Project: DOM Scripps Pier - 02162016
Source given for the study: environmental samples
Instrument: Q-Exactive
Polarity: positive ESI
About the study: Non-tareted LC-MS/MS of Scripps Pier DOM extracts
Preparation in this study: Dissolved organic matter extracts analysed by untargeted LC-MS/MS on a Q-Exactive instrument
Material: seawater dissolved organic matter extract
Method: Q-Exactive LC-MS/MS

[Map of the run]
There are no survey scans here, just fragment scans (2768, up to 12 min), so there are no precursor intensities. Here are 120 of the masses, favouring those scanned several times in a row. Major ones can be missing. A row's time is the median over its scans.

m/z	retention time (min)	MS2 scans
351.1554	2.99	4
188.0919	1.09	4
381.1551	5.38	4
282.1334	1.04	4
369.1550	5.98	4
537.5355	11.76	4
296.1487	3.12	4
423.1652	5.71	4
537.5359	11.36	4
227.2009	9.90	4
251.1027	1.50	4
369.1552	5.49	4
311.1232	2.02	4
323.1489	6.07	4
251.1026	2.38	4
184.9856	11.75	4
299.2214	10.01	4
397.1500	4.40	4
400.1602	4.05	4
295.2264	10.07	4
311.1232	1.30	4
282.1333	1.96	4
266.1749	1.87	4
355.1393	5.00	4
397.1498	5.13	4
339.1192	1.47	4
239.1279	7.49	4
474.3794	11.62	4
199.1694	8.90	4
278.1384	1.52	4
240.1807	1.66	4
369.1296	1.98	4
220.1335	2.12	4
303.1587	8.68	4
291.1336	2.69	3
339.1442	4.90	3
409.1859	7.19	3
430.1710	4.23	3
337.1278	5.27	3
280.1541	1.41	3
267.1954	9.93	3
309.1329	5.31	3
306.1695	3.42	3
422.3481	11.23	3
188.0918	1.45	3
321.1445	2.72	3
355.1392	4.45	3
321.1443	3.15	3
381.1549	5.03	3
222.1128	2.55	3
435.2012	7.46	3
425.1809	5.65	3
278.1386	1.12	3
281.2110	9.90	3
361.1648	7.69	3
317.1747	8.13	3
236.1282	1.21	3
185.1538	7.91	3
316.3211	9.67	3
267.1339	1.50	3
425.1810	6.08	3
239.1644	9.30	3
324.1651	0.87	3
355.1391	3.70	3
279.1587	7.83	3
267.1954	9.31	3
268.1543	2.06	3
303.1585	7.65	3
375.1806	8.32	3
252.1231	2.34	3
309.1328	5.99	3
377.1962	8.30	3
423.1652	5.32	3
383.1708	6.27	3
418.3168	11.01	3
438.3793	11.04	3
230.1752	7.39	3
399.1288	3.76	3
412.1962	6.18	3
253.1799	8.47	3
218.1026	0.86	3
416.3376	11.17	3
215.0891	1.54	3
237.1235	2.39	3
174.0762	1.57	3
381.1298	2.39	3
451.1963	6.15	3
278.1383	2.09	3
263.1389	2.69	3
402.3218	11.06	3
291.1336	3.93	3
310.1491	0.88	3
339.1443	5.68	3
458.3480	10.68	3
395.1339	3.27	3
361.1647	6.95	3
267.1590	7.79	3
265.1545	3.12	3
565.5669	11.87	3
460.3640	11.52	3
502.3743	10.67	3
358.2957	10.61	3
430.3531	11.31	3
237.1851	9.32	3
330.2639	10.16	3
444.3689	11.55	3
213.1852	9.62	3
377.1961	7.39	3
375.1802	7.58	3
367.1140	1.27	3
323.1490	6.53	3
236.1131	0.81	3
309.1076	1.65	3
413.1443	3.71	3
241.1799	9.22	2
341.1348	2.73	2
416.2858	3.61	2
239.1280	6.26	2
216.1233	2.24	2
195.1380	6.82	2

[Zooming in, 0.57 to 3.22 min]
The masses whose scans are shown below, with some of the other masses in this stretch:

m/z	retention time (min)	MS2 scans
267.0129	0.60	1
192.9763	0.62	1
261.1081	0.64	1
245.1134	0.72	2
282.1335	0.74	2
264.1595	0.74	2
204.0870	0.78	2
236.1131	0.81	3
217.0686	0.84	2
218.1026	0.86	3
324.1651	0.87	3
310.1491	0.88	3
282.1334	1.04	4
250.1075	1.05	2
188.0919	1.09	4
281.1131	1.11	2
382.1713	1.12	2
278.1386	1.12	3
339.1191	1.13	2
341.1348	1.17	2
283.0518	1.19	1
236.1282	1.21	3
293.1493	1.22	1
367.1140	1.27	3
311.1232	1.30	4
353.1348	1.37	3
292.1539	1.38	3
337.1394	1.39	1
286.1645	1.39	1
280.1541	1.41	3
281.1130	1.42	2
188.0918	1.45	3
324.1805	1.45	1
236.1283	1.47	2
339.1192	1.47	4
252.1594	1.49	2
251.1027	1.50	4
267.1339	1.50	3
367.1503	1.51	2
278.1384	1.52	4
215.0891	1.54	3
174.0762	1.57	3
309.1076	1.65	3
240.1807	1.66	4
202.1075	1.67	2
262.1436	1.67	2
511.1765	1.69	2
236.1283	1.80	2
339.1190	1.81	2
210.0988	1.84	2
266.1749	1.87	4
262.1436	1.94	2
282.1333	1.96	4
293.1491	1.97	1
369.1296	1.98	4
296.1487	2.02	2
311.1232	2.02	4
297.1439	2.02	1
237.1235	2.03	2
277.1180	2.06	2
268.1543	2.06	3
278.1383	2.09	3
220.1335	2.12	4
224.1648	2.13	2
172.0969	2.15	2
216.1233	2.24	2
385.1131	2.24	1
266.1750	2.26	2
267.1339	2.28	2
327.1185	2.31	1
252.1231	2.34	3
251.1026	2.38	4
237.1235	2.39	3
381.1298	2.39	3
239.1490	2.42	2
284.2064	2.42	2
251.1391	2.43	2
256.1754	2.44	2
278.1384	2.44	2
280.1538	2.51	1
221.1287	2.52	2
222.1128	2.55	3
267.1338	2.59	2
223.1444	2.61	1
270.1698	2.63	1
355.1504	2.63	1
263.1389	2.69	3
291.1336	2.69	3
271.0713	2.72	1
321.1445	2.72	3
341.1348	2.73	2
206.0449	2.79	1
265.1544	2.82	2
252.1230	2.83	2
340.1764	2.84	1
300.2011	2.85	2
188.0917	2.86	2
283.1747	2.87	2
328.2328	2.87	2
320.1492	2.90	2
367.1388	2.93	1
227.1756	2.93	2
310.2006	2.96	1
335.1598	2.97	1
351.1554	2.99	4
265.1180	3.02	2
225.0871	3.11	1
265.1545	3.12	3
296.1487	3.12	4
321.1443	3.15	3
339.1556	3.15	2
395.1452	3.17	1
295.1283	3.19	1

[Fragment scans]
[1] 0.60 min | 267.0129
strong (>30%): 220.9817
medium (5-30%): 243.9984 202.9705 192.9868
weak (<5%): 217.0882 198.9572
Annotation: Reads as inorganic or metal-containing ion.

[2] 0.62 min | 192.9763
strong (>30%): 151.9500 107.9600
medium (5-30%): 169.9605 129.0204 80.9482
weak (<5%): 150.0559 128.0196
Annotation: Likely calcium adduct ion: CaC3H4N3O3Na+.

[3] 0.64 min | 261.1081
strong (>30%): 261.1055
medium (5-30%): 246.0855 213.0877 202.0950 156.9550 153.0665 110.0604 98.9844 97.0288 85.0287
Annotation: Fragments with one fitting formula: 153.0665 C7H9N2O2+, 110.0604 C6H8NO+, 97.0288 C5H5O2+, 85.0287 C4H5O2+.

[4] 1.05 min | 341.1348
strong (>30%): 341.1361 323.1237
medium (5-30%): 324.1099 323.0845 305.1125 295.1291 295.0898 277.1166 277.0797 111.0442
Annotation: Likely formula C15H20N2O7 ([M+H]+, ion C15H21N2O7+). Likely class: Carboxylic acids and derivatives.
Annotated peaks:
- m/z 341.1361 C15H21N2O7+ precursor
- m/z 323.1237 C15H19N2O6+
- m/z 305.1125 C15H17N2O5+
- m/z 295.1291 C14H19N2O5+
- m/z 111.0442 C6H7O2+

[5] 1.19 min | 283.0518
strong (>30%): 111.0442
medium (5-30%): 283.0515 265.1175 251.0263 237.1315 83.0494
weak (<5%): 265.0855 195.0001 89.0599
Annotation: Tentative formulas, best first: C17H12ClO2+, score 0.84. Under C17H12ClO2+: assigned product ions: 251.0263 C16H8ClO+, 111.0442 C6H7O2+, 83.0494 C5H7O+.

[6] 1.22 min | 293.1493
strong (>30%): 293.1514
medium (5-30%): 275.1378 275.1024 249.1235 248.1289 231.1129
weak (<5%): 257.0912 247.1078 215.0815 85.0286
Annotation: Best ion formula, uncertain: C15H21N2O4+.
Annotated peaks:
- m/z 293.1514 C15H21N2O4+ precursor
- m/z 249.1235 C13H17N2O3+
- m/z 248.1289 C14H18NO3+
- m/z 247.1078 C13H15N2O3+
- m/z 231.1129 C13H15N2O2+
- m/z 215.0815 C12H11N2O2+
- m/z 85.0286 C4H5O2+

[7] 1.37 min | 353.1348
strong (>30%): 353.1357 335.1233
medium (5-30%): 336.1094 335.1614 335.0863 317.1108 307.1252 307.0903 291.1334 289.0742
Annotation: Best ion formula, uncertain: C16H21N2O7+.

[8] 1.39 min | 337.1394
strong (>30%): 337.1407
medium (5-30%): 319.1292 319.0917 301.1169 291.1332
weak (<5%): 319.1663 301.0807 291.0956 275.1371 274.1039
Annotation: Best ion formula, uncertain: C16H21N2O6+. A better scan would help confirm this.

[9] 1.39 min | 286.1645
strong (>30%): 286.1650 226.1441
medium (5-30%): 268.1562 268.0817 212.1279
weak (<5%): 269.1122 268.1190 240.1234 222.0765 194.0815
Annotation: Best ion formula, uncertain: C14H24NO5+. This ion alone may not settle the call.
Annotated peaks:
- m/z 286.1650 C14H24NO5+ precursor
- m/z 226.1441 C12H20NO3+
- m/z 212.1279 C11H18NO3+

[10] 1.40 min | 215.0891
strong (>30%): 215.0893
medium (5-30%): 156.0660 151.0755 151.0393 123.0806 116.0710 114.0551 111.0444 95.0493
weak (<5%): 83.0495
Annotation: Best ion formula, uncertain: C8H16NaO5+. A better scan would help confirm this.

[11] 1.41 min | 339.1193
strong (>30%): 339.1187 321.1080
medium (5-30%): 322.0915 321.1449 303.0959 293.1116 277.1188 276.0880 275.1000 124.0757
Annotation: Likely formula C15H18N2O7 ([M+H]+, ion C15H19N2O7+).
Annotated peaks:
- m/z 339.1187 C15H19N2O7+ precursor
- m/z 322.0915 C15H16NO7+
- m/z 321.1080 C15H17N2O6+
- m/z 277.1188 C14H17N2O4+
- m/z 276.0880 C14H14NO5+
- m/z 275.1000 C11H17NO7+•
- m/z 124.0757 C7H10NO+

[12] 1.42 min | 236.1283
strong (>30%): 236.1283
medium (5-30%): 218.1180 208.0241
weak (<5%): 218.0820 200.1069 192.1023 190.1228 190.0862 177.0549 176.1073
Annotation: Composition C13H18NO3+; not identified further.
Annotated peaks:
- m/z 236.1283 C13H18NO3+ precursor
- m/z 218.1180 C13H16NO2+
- m/z 200.1069 C13H14NO+
- m/z 192.1023 C11H14NO2+
- m/z 190.1228 C12H16NO+
- m/z 190.0862 C11H12NO2+
- m/z 177.0549 C10H9O3+
- m/z 176.1073 C11H14NO+

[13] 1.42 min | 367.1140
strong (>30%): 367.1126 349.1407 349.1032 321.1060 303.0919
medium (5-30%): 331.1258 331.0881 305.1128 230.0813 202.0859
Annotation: Composition C16H19N2O8+; not identified further.

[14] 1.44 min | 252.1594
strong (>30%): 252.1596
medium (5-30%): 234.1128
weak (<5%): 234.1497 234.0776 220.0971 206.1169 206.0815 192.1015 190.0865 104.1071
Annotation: Best ion formula, uncertain: C14H22NO3+.

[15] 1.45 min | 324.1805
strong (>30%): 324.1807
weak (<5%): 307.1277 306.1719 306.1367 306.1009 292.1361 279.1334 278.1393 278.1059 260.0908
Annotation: Precursor loses C2H6O to 278.1393.

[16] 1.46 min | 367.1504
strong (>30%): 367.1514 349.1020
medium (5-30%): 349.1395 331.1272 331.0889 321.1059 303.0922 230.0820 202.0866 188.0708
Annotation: Likely formula C17H22N2O7 ([M+H]+, ion C17H23N2O7+).

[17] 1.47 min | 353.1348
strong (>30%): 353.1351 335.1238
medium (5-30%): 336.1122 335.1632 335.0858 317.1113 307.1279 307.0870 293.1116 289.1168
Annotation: Best ion formula, uncertain: C16H21N2O7+. A better scan would help confirm this.

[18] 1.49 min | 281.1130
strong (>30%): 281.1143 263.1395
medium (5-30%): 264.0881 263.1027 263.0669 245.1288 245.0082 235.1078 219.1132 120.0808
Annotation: Composition C13H17N2O5+; not identified further. A better scan would help confirm this.

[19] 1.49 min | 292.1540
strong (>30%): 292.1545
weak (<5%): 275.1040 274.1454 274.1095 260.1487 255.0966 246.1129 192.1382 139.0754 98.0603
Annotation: Composition C16H22NO4+; not identified further.

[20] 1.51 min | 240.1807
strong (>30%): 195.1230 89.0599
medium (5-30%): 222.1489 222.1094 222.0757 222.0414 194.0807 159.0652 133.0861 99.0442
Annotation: Likely formula C10H22O5 ([M+NH4]+, ion C10H26NO5+).
Annotated peaks:
- m/z 195.1230 C8H19O5+
- m/z 99.0442 C5H7O2+
- m/z 89.0599 C4H9O2+

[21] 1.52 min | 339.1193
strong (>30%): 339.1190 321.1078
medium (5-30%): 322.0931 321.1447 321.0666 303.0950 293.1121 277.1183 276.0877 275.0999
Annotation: Likely formula C15H18N2O7 ([M+H]+, ion C15H19N2O7+).
Annotated peaks:
- m/z 339.1190 C15H19N2O7+ precursor
- m/z 322.0931 C15H16NO7+
- m/z 321.1078 C15H17N2O6+
- m/z 277.1183 C14H17N2O4+
- m/z 276.0877 C14H14NO5+
- m/z 275.0999 C11H17NO7+•

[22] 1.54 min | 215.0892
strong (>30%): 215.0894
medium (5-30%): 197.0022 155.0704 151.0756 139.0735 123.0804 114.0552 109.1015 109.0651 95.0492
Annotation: Best ion formula, uncertain: C8H16NaO5+. A better scan would help confirm this.
Annotated peaks:
- m/z 215.0894 C8H16NaO5+ precursor
- m/z 155.0704 C8H11O3+
- m/z 139.0735 C6H12NaO2+
- m/z 123.0804 C8H11O+
- m/z 109.0651 C7H9O+
- m/z 95.0492 C6H7O+

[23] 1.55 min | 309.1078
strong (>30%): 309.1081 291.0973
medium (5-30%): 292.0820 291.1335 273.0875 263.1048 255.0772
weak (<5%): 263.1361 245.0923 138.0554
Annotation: Likely formula C14H16N2O6 ([M+H]+, ion C14H17N2O6+).
Annotated peaks:
- m/z 309.1081 C14H17N2O6+ precursor
- m/z 292.0820 C14H14NO6+
- m/z 291.0973 C14H15N2O5+
- m/z 273.0875 C14H13N2O4+
- m/z 255.0772 C14H11N2O3+
- m/z 245.0923 C13H13N2O3+
- m/z 138.0554 C7H8NO2+

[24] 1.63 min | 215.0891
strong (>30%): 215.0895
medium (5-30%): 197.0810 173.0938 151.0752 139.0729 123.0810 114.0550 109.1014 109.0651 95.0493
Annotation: Best ion formula, uncertain: C8H16NaO5+. A better scan would help confirm this.

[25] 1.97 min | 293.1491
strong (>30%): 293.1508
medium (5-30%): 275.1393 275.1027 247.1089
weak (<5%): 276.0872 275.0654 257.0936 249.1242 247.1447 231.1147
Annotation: Composition C15H21N2O4+; not identified further.
Annotated peaks:
- m/z 293.1508 C15H21N2O4+ precursor
- m/z 275.1393 C15H19N2O3+
- m/z 249.1242 C13H17N2O3+
- m/z 247.1447 C14H19N2O2+
- m/z 247.1089 C13H15N2O3+

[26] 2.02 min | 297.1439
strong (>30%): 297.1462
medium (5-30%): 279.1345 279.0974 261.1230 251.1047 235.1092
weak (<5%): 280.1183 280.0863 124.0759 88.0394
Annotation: Best ion formula, uncertain: C14H21N2O5+. This ion alone may not settle the call.
Annotated peaks:
- m/z 297.1462 C14H21N2O5+ precursor
- m/z 280.1183 C14H18NO5+
- m/z 279.1345 C14H19N2O4+
- m/z 261.1230 C14H17N2O3+
- m/z 124.0759 C7H10NO+
- m/z 88.0394 C3H6NO2+

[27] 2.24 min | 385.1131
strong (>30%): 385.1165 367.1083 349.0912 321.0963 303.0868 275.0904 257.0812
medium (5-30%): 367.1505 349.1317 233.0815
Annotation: Likely formula C17H20O10 ([M+H]+, ion C17H21O10+).
Annotated peaks:
- m/z 385.1165 C17H21O10+ precursor
- m/z 349.0912 C17H17O8+
- m/z 321.0963 C16H17O7+
- m/z 303.0868 C16H15O6+
- m/z 257.0812 C15H13O4+
- m/z 233.0815 C13H13O4+

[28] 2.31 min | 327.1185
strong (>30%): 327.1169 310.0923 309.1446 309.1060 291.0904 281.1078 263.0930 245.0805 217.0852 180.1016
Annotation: Composition C14H19N2O7+; not identified further.
Annotated peaks:
- m/z 327.1169 C14H19N2O7+ precursor
- m/z 310.0923 C14H16NO7+
- m/z 180.1016 C10H14NO2+

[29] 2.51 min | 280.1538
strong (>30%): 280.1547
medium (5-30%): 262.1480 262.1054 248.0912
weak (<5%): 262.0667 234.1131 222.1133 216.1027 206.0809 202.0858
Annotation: Composition C15H22NO4+; not identified further.

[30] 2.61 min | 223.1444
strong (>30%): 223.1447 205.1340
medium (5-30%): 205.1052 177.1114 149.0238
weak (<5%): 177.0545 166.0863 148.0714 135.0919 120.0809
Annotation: Composition C12H19N2O2+; not identified further.

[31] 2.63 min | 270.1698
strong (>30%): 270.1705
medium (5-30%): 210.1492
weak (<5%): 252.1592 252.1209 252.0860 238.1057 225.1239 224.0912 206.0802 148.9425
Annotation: Composition C14H24NO4+; not identified further. This ion alone may not settle the call.

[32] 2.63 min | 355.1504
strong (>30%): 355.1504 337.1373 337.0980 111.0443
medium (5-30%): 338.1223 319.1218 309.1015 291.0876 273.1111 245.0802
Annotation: Best ion formula, uncertain: C16H23N2O7+. This ion alone may not settle the call.
Annotated peaks:
- m/z 355.1504 C16H23N2O7+ precursor
- m/z 291.0876 C15H15O6+
- m/z 245.0802 C14H13O4+
- m/z 111.0443 C6H7O2+

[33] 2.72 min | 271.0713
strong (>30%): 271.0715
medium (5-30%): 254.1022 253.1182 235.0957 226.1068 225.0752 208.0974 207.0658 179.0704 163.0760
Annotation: Precursor loses HCl to 235.0957.

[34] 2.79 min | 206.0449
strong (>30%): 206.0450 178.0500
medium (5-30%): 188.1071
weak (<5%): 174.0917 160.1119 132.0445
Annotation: Tentatively xanthurenic acid, O=C(O)c1cc(O)c2cccc(O)c2n1 (C10H7NO4, [M+H]+). Likely class: Quinolines and derivatives.
Annotated peaks:
- m/z 206.0450 C10H8NO4+ precursor
- m/z 178.0500 C9H8NO3+
Structure candidates for C10H7NO4 [M+H]+, most likely first:
- xanthurenic acid, O=C(O)c1cc(O)c2cccc(O)c2n1 0.58
- 6-hydroxykynurenic acid, O=C(O)c1cc(=O)c2cc(O)ccc2[nH]1 0.05
- other 0.37

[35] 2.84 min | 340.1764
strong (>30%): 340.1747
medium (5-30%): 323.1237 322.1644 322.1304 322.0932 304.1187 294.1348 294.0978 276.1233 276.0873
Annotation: Precursor loses C2H6O to 294.1348.

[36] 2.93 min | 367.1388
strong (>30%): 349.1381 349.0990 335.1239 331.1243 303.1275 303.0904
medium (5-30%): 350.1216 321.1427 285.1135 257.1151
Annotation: Composition C18H23O8+; not identified further. A better scan would help confirm this.

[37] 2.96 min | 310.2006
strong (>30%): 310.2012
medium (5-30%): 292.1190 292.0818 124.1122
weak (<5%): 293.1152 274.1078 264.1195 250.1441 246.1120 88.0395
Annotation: Fragments with one fitting formula: 124.1122 C8H14N+, 88.0395 C3H6NO2+.

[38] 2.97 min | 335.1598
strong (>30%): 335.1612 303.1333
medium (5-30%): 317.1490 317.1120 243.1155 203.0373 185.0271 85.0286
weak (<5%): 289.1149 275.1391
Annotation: Best ion formula, uncertain: C17H23N2O5+. This spectrum alone may not be enough to confirm it.
Annotated peaks:
- m/z 335.1612 C17H23N2O5+ precursor
- m/z 317.1490 C17H21N2O4+
- m/z 303.1333 C16H19N2O4+
- m/z 275.1391 C15H19N2O3+
- m/z 85.0286 C4H5O2+

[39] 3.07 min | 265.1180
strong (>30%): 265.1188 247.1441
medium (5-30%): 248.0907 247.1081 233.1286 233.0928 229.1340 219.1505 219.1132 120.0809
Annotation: Composition C13H17N2O4+; not identified further.

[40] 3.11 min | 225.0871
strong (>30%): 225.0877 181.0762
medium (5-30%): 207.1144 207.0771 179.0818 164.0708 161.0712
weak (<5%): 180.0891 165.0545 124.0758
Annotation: Likely formula C10H12N2O4 ([M+H]+, ion C10H13N2O4+).
Annotated peaks:
- m/z 225.0877 C10H13N2O4+ precursor
- m/z 207.0771 C10H11N2O3+
- m/z 179.0818 C9H11N2O2+
- m/z 165.0545 C9H9O3+
- m/z 164.0708 C9H10NO2+
- m/z 161.0712 C9H9N2O+
- m/z 124.0758 C7H10NO+

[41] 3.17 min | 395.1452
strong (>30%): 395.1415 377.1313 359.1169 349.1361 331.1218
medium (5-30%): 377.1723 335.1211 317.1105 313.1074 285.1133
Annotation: Not annotated.

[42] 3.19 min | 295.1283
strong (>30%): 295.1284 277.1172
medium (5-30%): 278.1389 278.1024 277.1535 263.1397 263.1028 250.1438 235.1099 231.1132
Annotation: Composition C14H19N2O5+; not identified further.

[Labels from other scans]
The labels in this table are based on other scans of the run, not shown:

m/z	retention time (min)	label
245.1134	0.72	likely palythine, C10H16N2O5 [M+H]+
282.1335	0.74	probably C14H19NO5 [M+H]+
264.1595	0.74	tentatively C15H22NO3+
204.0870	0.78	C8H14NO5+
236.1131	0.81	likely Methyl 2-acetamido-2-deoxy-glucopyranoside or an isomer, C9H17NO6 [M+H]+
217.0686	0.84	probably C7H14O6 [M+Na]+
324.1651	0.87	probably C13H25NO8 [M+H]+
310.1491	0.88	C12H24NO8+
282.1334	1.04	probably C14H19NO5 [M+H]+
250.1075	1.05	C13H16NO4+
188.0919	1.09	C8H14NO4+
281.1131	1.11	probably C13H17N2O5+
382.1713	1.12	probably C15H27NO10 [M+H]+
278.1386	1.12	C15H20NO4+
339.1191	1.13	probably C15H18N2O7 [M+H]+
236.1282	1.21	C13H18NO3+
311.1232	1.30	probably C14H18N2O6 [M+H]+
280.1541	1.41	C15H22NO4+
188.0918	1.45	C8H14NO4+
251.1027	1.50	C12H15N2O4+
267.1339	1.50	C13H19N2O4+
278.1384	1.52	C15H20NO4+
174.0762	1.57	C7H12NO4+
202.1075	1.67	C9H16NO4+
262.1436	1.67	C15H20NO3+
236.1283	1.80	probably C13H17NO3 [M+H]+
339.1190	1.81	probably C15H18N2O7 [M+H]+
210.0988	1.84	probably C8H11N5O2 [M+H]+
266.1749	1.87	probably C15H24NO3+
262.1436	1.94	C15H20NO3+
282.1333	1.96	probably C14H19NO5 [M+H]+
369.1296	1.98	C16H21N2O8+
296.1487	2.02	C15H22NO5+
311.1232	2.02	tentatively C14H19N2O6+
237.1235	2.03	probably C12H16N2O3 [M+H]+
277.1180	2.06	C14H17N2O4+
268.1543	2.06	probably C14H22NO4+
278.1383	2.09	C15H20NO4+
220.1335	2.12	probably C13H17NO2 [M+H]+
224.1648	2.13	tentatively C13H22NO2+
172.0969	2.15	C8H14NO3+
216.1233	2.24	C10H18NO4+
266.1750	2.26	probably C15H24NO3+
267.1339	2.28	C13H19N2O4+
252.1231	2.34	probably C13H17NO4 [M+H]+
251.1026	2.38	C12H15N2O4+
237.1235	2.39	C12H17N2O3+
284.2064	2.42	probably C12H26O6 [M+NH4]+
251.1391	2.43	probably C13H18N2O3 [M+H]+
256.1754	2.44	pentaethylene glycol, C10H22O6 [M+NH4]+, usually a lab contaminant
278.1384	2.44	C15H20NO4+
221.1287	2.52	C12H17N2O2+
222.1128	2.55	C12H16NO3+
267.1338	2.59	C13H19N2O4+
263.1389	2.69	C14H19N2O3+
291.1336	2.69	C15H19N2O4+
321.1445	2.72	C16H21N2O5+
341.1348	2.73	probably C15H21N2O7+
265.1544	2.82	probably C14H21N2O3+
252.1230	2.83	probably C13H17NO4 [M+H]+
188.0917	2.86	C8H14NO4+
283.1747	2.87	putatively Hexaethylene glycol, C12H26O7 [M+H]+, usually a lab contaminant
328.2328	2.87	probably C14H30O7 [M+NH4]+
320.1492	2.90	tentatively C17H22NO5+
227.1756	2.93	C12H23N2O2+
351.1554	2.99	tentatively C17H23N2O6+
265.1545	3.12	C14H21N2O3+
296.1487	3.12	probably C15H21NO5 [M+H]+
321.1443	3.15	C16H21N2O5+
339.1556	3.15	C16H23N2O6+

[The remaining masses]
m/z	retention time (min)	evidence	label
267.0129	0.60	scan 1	probably an inorganic or metal-containing ion
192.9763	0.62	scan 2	probably a calcium adduct ion
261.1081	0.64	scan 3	not assigned
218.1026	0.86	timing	probably [M+H-H2O]+ of the molecule that gives 236.1131 (likely Methyl 2-acetamido-2-deoxy-glucopyranoside or an isomer)
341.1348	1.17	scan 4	probably C15H20N2O7 [M+H]+
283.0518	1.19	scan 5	not assigned
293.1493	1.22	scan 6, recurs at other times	tentatively C15H21N2O4+ (perhaps background, or a peak's tail)
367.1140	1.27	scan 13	probably C16H19N2O8+
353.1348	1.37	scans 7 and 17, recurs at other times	tentatively C16H21N2O7+ (perhaps background, or a peak's tail)
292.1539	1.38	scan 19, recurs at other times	probably C16H22NO4+ (perhaps background, or a peak's tail)
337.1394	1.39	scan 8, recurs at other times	tentatively C16H21N2O6+ (perhaps background, or a peak's tail)
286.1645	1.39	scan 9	tentatively C14H24NO5+
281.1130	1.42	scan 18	probably C13H17N2O5+
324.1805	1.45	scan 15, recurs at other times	not assigned (perhaps background, or a peak's tail)
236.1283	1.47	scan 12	C13H18NO3+
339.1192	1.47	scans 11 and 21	probably C15H18N2O7 [M+H]+
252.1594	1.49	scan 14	tentatively C14H22NO3+
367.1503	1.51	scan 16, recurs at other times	probably C17H22N2O7 [M+H]+ (perhaps background, or a peak's tail)
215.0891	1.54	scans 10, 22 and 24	tentatively C8H16NaO5+
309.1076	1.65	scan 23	probably C14H16N2O6 [M+H]+
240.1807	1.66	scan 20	probably C10H22O5 [M+NH4]+
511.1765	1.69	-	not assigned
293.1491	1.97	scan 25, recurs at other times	C15H21N2O4+ (perhaps background, or a peak's tail)
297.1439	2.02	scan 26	tentatively C14H21N2O5+
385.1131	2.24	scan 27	probably C17H20O10 [M+H]+
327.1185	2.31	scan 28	C14H19N2O7+
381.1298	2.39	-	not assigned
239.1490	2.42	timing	probably [M+H]+ of the molecule that gives 256.1754 (pentaethylene glycol), usually a lab contaminant
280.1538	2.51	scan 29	probably C15H22NO4+
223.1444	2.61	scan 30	probably C12H19N2O2+
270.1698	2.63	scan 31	probably C14H24NO4+
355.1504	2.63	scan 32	tentatively C16H23N2O7+
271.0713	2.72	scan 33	not assigned
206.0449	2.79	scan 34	tentatively xanthurenic acid, C10H7NO4 [M+H]+
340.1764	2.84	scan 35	not assigned
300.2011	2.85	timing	probably [M+NH4]+ of the molecule that gives 283.1747 (putatively Hexaethylene glycol), usually a lab contaminant
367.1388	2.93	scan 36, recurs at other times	probably C18H23O8+ (perhaps background, or a peak's tail)
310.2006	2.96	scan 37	not assigned
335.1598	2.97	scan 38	tentatively C17H23N2O5+
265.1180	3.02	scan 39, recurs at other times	probably C13H17N2O4+ (perhaps background, or a peak's tail)
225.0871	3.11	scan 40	probably C10H12N2O4 [M+H]+
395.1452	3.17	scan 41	not assigned
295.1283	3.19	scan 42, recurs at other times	probably C14H19N2O5+ (perhaps background, or a peak's tail)

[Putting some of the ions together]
- At 0.81 min, 2 masses probably come from one molecule, likely Methyl 2-acetamido-2-deoxy-glucopyranoside or an isomer (C9H17NO6): 236.1131 [M+H]+ and 218.1026 [M+H-H2O]+.
- At 2.44 min, 2 masses probably come from one molecule, pentaethylene glycol (C10H22O6), usually a lab contaminant: 256.1754 [M+NH4]+ and 239.1490 [M+H]+.
- At 2.87 min, 2 masses probably come from one molecule, putatively Hexaethylene glycol (C12H26O7), usually a lab contaminant: 283.1747 [M+H]+ and 300.2011 [M+NH4]+.